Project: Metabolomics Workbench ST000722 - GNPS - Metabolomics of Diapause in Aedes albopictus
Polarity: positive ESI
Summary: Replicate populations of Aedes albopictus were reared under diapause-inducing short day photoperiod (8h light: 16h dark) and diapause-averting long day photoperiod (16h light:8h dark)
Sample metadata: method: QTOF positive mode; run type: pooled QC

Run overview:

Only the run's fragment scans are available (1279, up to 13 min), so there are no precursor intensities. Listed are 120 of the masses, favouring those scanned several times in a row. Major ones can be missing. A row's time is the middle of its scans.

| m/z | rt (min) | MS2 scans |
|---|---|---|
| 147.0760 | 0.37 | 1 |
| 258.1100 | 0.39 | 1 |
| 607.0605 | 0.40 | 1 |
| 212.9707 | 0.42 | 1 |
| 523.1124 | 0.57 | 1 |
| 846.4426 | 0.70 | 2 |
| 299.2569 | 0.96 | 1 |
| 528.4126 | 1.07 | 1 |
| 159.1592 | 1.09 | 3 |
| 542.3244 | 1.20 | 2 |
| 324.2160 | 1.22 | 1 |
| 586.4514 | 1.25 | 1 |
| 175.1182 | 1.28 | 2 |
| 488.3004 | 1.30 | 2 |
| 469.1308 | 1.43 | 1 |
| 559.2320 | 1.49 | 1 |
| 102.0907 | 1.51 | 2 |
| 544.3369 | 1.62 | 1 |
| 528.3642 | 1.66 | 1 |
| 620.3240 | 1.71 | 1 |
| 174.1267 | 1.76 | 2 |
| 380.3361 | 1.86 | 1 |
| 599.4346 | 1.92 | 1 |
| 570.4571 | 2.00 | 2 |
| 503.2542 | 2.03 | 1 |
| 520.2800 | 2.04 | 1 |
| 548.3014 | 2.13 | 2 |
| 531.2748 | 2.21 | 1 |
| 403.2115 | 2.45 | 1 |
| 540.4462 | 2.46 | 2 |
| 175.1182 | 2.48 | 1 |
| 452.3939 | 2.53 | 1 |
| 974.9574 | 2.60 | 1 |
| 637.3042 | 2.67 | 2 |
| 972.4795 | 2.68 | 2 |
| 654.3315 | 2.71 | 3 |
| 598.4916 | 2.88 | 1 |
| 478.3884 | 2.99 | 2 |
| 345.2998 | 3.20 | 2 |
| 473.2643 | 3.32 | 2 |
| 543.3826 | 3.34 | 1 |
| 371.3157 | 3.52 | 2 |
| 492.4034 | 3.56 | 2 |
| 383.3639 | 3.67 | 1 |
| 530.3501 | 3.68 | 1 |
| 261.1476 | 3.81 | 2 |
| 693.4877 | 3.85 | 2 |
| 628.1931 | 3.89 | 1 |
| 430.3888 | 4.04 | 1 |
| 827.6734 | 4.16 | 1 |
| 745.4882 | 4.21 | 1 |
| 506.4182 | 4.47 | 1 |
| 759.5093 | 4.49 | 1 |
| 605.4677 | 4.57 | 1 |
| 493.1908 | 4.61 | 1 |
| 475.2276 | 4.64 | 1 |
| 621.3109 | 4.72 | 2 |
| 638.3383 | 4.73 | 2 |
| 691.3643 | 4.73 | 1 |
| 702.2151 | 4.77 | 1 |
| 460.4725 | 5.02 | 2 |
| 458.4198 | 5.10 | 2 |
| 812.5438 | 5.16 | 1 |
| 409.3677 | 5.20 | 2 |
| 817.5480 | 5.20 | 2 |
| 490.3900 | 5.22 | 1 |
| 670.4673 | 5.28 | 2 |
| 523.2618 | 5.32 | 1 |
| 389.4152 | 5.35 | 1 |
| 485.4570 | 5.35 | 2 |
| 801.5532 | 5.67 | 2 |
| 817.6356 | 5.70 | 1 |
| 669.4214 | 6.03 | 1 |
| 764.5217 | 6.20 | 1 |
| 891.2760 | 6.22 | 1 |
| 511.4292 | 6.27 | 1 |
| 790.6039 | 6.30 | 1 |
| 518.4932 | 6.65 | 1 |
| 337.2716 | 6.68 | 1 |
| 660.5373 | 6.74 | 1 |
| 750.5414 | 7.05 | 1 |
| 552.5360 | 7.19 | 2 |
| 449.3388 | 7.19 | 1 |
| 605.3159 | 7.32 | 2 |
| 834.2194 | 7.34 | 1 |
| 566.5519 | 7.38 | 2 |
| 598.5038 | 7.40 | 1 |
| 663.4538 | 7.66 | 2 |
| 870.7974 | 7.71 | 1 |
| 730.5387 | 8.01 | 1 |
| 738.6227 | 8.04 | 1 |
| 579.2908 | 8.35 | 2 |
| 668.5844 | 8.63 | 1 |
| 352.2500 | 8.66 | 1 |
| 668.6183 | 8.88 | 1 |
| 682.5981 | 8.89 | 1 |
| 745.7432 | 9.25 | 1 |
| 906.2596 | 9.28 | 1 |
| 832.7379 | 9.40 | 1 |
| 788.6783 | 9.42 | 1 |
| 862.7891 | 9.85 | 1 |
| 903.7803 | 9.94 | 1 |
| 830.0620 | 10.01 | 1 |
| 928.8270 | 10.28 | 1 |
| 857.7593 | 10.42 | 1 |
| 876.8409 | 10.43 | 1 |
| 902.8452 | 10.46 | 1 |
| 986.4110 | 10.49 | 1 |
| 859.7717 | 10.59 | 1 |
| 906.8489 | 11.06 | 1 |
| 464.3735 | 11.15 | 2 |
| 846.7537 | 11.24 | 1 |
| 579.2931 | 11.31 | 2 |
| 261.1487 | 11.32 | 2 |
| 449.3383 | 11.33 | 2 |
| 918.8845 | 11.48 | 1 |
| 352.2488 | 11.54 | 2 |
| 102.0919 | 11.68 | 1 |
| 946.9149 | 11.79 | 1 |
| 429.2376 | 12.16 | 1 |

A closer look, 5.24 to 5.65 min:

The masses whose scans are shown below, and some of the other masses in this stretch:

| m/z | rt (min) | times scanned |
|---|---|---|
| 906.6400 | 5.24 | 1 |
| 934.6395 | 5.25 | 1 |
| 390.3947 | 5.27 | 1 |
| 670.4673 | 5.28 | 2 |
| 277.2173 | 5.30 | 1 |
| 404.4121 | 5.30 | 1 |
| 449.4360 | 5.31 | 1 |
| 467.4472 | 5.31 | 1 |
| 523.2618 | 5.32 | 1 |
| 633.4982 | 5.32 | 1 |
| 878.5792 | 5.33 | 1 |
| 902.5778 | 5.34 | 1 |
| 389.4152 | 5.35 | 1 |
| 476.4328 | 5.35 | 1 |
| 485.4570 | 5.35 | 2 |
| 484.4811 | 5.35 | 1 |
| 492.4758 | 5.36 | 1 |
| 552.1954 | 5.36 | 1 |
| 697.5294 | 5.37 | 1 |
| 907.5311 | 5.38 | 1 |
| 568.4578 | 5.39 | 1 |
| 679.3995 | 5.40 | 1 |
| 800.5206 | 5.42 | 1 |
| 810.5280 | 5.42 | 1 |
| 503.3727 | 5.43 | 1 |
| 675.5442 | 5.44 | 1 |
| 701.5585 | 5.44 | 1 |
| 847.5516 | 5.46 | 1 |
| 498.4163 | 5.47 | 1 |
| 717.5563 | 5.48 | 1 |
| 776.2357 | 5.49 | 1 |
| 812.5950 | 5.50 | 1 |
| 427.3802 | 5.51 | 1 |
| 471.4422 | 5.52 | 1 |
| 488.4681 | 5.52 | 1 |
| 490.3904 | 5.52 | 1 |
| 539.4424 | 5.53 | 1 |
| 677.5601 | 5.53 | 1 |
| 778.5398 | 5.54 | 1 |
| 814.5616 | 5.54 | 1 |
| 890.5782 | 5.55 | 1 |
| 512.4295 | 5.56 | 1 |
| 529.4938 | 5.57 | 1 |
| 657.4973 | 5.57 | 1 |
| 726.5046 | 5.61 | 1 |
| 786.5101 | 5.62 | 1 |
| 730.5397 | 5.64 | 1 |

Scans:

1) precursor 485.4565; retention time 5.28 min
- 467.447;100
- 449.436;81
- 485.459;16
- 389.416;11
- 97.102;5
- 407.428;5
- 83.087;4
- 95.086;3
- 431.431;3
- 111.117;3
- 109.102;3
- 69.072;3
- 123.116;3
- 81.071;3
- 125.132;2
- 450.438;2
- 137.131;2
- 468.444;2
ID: Composition C30H61O4+; not identified further. (p = 0.99).
Peak formulas, by exact mass: 97.102 C7H13+; 389.416 C28H53+; 449.436 C30H57O2+ loss of 2 H2O; 467.447 C30H59O3+ loss of H2O; 485.459 C30H61O4+ precursor

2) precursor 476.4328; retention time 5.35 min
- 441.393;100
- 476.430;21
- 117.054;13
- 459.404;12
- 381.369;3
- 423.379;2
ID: C27H58NO5+; most likely C27H54O5 as [M+NH4]+. No structure assigned. (p = 0.99).
Peak formulas, by exact mass: 117.054 C5H9O3+; 441.393 C27H53O4+ loss of H2O + NH3; 459.404 C27H55O5+ loss of NH3; 476.430 C27H58NO5+ precursor

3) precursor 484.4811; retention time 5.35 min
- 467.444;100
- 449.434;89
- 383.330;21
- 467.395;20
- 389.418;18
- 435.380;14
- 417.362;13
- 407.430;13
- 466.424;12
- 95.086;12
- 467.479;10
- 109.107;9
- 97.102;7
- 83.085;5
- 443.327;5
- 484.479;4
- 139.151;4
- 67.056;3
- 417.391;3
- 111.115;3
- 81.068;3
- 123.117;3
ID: Fragments with one fitting formula: 97.102 C7H13+, 95.086 C7H11+, 83.085 C6H11+. No formula scored well. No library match.

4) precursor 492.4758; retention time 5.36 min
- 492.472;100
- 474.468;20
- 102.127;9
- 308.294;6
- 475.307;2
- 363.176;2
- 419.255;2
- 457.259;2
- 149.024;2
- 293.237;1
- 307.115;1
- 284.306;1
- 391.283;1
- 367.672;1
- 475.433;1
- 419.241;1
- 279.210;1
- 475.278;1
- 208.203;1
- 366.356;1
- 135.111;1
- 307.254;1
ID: Candidate ion formulas, none certain: C32H62NO2+ 0.91. Assuming C32H62NO2+: assigned product ions: 474.468 C32H60NO+, 308.294 C20H38NO+, 102.127 C6H16N+. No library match.

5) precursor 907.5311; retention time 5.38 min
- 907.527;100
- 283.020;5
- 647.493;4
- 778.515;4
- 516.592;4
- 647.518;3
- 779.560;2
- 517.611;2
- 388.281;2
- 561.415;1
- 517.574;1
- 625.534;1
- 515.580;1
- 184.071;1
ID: C47H81NaO13P+; most likely C47H81O13P as [M+Na]+. No structure assigned. (p = 0.80). Likely class: Glycerophospholipids.
Peak formulas, by exact mass: 517.574 C37H73+; 907.527 C47H81NaO13P+ precursor

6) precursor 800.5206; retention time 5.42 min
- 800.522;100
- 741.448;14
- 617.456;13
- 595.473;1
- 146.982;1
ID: Tentatively the lipid PC 36:6 (C44H76NO8P, [M+Na]+). (p = 0.60).
Peak formulas, by exact mass: 146.982 C2H5NaO4P+; 741.448 C41H67NaO8P+ loss of C3H9N; 800.522 C44H76NNaO8P+ precursor

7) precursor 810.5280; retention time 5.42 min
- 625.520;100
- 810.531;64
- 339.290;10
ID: Composition C44H77NO10P+; not identified further. (p = 0.97).
Peak formulas, by exact mass: 339.290 C21H39O3+; 810.531 C44H77NO10P+ precursor

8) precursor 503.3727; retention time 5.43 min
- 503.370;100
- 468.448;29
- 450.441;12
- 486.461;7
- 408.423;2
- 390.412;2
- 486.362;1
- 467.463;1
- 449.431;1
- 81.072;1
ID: Appears at about the same time as scan 2, and the two masses fit one molecule, C27H54O5, as [M+NH4]+ there and [M+2Na-H]+ here. From this scan alone: Composition C29H52NaO5+; not identified further. Another ion of the same compound would help confirm this.

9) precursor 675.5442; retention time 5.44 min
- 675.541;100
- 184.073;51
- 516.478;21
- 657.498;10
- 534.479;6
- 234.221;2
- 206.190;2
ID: SM 32:1;O2, C37H75N2O6P, [M+H]+; sphingomyelin by its class-specific fragments.
Peak formulas, by exact mass: 184.073 C5H15NO4P+; 234.221 C16H28N+; 516.478 C34H62NO2+; 675.541 C37H76N2O6P+ precursor

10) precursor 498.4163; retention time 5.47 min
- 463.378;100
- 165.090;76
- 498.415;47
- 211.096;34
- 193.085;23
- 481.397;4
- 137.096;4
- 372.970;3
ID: C29H56NO5+; most likely C29H52O5 as [M+NH4]+. No structure assigned. (p = 0.98).
Peak formulas, by exact mass: 165.090 C10H13O2+; 193.085 C11H13O3+; 211.096 C11H15O4+; 463.378 C29H51O4+ loss of H2O + NH3; 498.415 C29H56NO5+ precursor

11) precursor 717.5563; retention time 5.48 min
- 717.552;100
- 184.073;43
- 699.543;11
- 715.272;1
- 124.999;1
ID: Best ion formula, uncertain: C39H78N2O7P+.
Peak formulas, by exact mass: 184.073 C5H15NO4P+; 699.543 C39H76N2O6P+ loss of H2O; 717.552 C39H78N2O7P+ precursor

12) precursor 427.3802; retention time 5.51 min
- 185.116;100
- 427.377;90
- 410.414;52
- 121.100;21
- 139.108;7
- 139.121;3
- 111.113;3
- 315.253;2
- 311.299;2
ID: C26H51O4+; most likely C26H50O4 as [M+H]+. No structure assigned. (p = 0.95). Likely class: Fatty Acyls.
Peak formulas, by exact mass: 121.100 C9H13+; 185.116 C10H17O3+; 427.377 C26H51O4+ precursor

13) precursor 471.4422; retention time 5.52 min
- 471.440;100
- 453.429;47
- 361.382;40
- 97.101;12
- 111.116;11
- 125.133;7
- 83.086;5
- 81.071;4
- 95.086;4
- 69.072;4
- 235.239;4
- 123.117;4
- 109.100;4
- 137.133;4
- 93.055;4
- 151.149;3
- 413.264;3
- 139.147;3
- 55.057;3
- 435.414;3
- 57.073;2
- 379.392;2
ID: Composition C29H59O4+; not identified further. (p = 0.90). Likely class: Glycerolipids.
Peak formulas, by exact mass: 81.071 C6H9+; 83.086 C6H11+; 93.055 C3H9O3+; 95.086 C7H11+; 97.101 C7H13+; 109.100 C8H13+; 111.116 C8H15+; 123.117 C9H15+; 125.133 C9H17+; 137.133 C10H17+; 139.147 C10H19+; 361.382 C26H49+; 379.392 C26H51O+ loss of C3H8O3; 453.429 C29H57O3+ loss of H2O; 471.440 C29H59O4+ precursor

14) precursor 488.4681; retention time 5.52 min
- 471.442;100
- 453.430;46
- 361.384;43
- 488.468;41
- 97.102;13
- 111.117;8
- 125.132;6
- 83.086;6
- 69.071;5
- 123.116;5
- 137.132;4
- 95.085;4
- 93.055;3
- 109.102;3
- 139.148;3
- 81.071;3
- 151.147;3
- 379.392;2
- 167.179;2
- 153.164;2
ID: C29H62NO4+; most likely C29H58O4 as [M+NH4]+. No structure assigned. (p = 0.99).
Peak formulas, by exact mass: 83.086 C6H11+; 97.102 C7H13+; 111.117 C8H15+; 123.116 C9H15+; 125.132 C9H17+; 137.132 C10H17+; 361.384 C26H49+; 453.430 C29H57O3+ loss of H2O + NH3; 471.442 C29H59O4+ loss of NH3; 488.468 C29H62NO4+ precursor

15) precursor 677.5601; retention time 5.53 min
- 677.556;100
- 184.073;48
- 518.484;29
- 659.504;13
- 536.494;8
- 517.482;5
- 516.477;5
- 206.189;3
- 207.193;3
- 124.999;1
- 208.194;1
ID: [M+H]+ of SM 32:0;O2, C37H77N2O6P (rule-based lipid annotation).
Peak formulas, by exact mass: 184.073 C5H15NO4P+; 206.189 C14H24N+; 516.477 C34H62NO2+; 677.556 C37H78N2O6P+ precursor

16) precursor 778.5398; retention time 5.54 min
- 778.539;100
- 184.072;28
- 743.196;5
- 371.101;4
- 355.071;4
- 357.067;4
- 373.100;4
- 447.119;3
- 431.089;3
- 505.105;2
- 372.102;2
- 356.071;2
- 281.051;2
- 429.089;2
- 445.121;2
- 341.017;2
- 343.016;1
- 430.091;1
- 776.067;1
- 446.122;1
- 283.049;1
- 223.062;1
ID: PC 36:6, C44H76NO8P, [M+H]+; phosphatidylcholine by its class-specific fragments.
Peak formulas, by exact mass: 184.072 C5H15NO4P+; 355.071 C19H16O5P+; 371.101 C20H20O5P+; 778.539 C44H77NO8P+ precursor

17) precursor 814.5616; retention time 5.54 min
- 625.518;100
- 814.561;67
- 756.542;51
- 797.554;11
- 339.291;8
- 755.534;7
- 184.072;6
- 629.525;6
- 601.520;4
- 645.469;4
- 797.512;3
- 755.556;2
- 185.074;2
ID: Fragments are those of a phosphatidylglycerol (or its isomer BMP). Mass fits PG 38:5, C44H77O10P, as [M+NH4]+.
Peak formulas, by exact mass: 601.520 C39H69O4+; 629.525 C37H74O5P+; 814.561 C44H81NO10P+ precursor

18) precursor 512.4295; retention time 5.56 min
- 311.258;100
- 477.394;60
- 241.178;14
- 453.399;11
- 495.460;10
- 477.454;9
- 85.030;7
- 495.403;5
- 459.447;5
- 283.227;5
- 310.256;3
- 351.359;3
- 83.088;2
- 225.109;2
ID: The fragments point to diacylglycerol: DG 11:1_16:1, C30H54O5, [M+NH4]+.
Peak formulas, by exact mass: 241.178 C14H25O3+; 283.227 C17H31O3+; 311.258 C19H35O3+; 477.394 C30H53O4+ loss of H2O + NH3; 495.403 C30H55O5+ loss of NH3

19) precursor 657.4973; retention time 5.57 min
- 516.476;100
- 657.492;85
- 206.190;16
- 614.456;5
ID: C36H70N2O6P+; most likely C36H69N2O6P as [M+H]+. No structure assigned. (p = 0.95).
Peak formulas, by exact mass: 206.190 C14H24N+; 516.476 C34H62NO2+; 614.456 C34H65NO6P+ loss of C2H5N; 657.492 C36H70N2O6P+ precursor

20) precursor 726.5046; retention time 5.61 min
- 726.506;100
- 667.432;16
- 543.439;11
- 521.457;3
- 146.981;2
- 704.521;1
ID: Lipid PC 30:1 (C38H74NO8P, [M+Na]+); chains and positions are not fixed. (p = 0.98).
Peak formulas, by exact mass: 146.981 C2H5NaO4P+; 667.432 C35H65NaO8P+ loss of C3H9N; 726.506 C38H74NNaO8P+ precursor

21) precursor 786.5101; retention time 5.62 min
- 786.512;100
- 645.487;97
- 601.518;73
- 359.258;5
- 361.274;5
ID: Lipid: PE 40:9 (C45H72NO8P, [M+H]+).
Peak formulas, by exact mass: 359.258 C23H35O3+; 361.274 C23H37O3+; 601.518 C39H69O4+; 645.487 C43H65O4+; 786.512 C45H73NO8P+ precursor

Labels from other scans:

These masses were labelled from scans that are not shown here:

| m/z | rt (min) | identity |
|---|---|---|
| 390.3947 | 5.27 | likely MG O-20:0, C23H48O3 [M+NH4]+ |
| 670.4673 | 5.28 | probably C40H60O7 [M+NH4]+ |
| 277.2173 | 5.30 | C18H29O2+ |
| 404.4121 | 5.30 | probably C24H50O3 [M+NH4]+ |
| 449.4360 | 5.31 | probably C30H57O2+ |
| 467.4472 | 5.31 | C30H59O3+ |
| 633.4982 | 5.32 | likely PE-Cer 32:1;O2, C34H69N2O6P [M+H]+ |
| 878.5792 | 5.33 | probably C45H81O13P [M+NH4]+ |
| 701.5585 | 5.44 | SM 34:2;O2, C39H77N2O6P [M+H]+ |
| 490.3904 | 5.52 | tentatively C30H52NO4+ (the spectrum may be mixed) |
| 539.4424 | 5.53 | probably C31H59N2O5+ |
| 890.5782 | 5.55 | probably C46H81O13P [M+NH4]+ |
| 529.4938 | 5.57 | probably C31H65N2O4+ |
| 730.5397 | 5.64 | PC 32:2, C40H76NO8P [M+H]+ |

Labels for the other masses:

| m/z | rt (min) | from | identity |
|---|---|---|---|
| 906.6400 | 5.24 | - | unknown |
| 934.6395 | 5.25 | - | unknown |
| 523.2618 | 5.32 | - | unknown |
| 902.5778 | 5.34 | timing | probably [M+NH4]+ of the molecule that gives 907.5311 (C47H81O13P) |
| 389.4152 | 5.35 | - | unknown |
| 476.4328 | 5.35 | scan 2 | probably C27H54O5 [M+NH4]+ |
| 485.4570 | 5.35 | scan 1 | C30H61O4+ |
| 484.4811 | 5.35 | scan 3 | unknown |
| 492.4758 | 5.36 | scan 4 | unknown |
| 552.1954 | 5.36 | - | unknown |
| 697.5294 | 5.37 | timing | probably [M+Na]+ of the molecule that gives 675.5442 (SM 32:1;O2) |
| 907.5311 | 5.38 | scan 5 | probably C47H81O13P [M+Na]+ |
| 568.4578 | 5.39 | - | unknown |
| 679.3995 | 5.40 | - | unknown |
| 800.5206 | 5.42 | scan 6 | tentatively PC 36:6, C44H76NO8P [M+Na]+ |
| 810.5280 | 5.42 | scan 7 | C44H77NO10P+ |
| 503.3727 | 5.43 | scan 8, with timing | probably C29H52NaO5+, though it may just be [M+2Na-H]+ of the molecule that gives 476.4328 (C27H54O5) |
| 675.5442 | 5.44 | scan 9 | SM 32:1;O2, C37H75N2O6P [M+H]+ |
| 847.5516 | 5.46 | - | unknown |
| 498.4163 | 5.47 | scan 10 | probably C29H52O5 [M+NH4]+ |
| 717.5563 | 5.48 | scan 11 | tentatively C39H78N2O7P+ |
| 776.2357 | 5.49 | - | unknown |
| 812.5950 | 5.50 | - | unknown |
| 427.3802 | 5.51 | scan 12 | probably C26H50O4 [M+H]+ |
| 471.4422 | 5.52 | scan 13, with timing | probably [M+H]+ of the molecule that gives 488.4681 (C29H58O4) |
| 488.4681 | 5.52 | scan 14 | probably C29H58O4 [M+NH4]+ |
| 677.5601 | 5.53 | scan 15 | SM 32:0;O2, C37H77N2O6P [M+H]+ |
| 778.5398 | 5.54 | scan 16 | PC 36:6, C44H76NO8P [M+H]+ |
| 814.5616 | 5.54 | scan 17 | PG 38:5 or its isomer BMP, C44H77O10P [M+NH4]+ |
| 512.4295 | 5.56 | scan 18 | DG 11:1_16:1, C30H54O5 [M+NH4]+ |
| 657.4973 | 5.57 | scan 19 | probably C36H69N2O6P [M+H]+ |
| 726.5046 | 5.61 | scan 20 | PC 30:1, C38H74NO8P [M+Na]+ |
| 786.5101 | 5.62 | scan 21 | PE 40:9, C45H72NO8P [M+H]+ |

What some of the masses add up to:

- At 5.38 min, 2 masses probably come from one molecule, C47H81O13P: 907.5311 [M+Na]+ and 902.5778 [M+NH4]+.
- At 5.44 min, 2 masses probably come from one molecule, SM 32:1;O2 (C37H75N2O6P): 675.5442 [M+H]+ and 697.5294 [M+Na]+.
- At 5.52 min, 2 masses probably come from one molecule, C29H58O4: 488.4681 [M+NH4]+ and 471.4422 [M+H]+.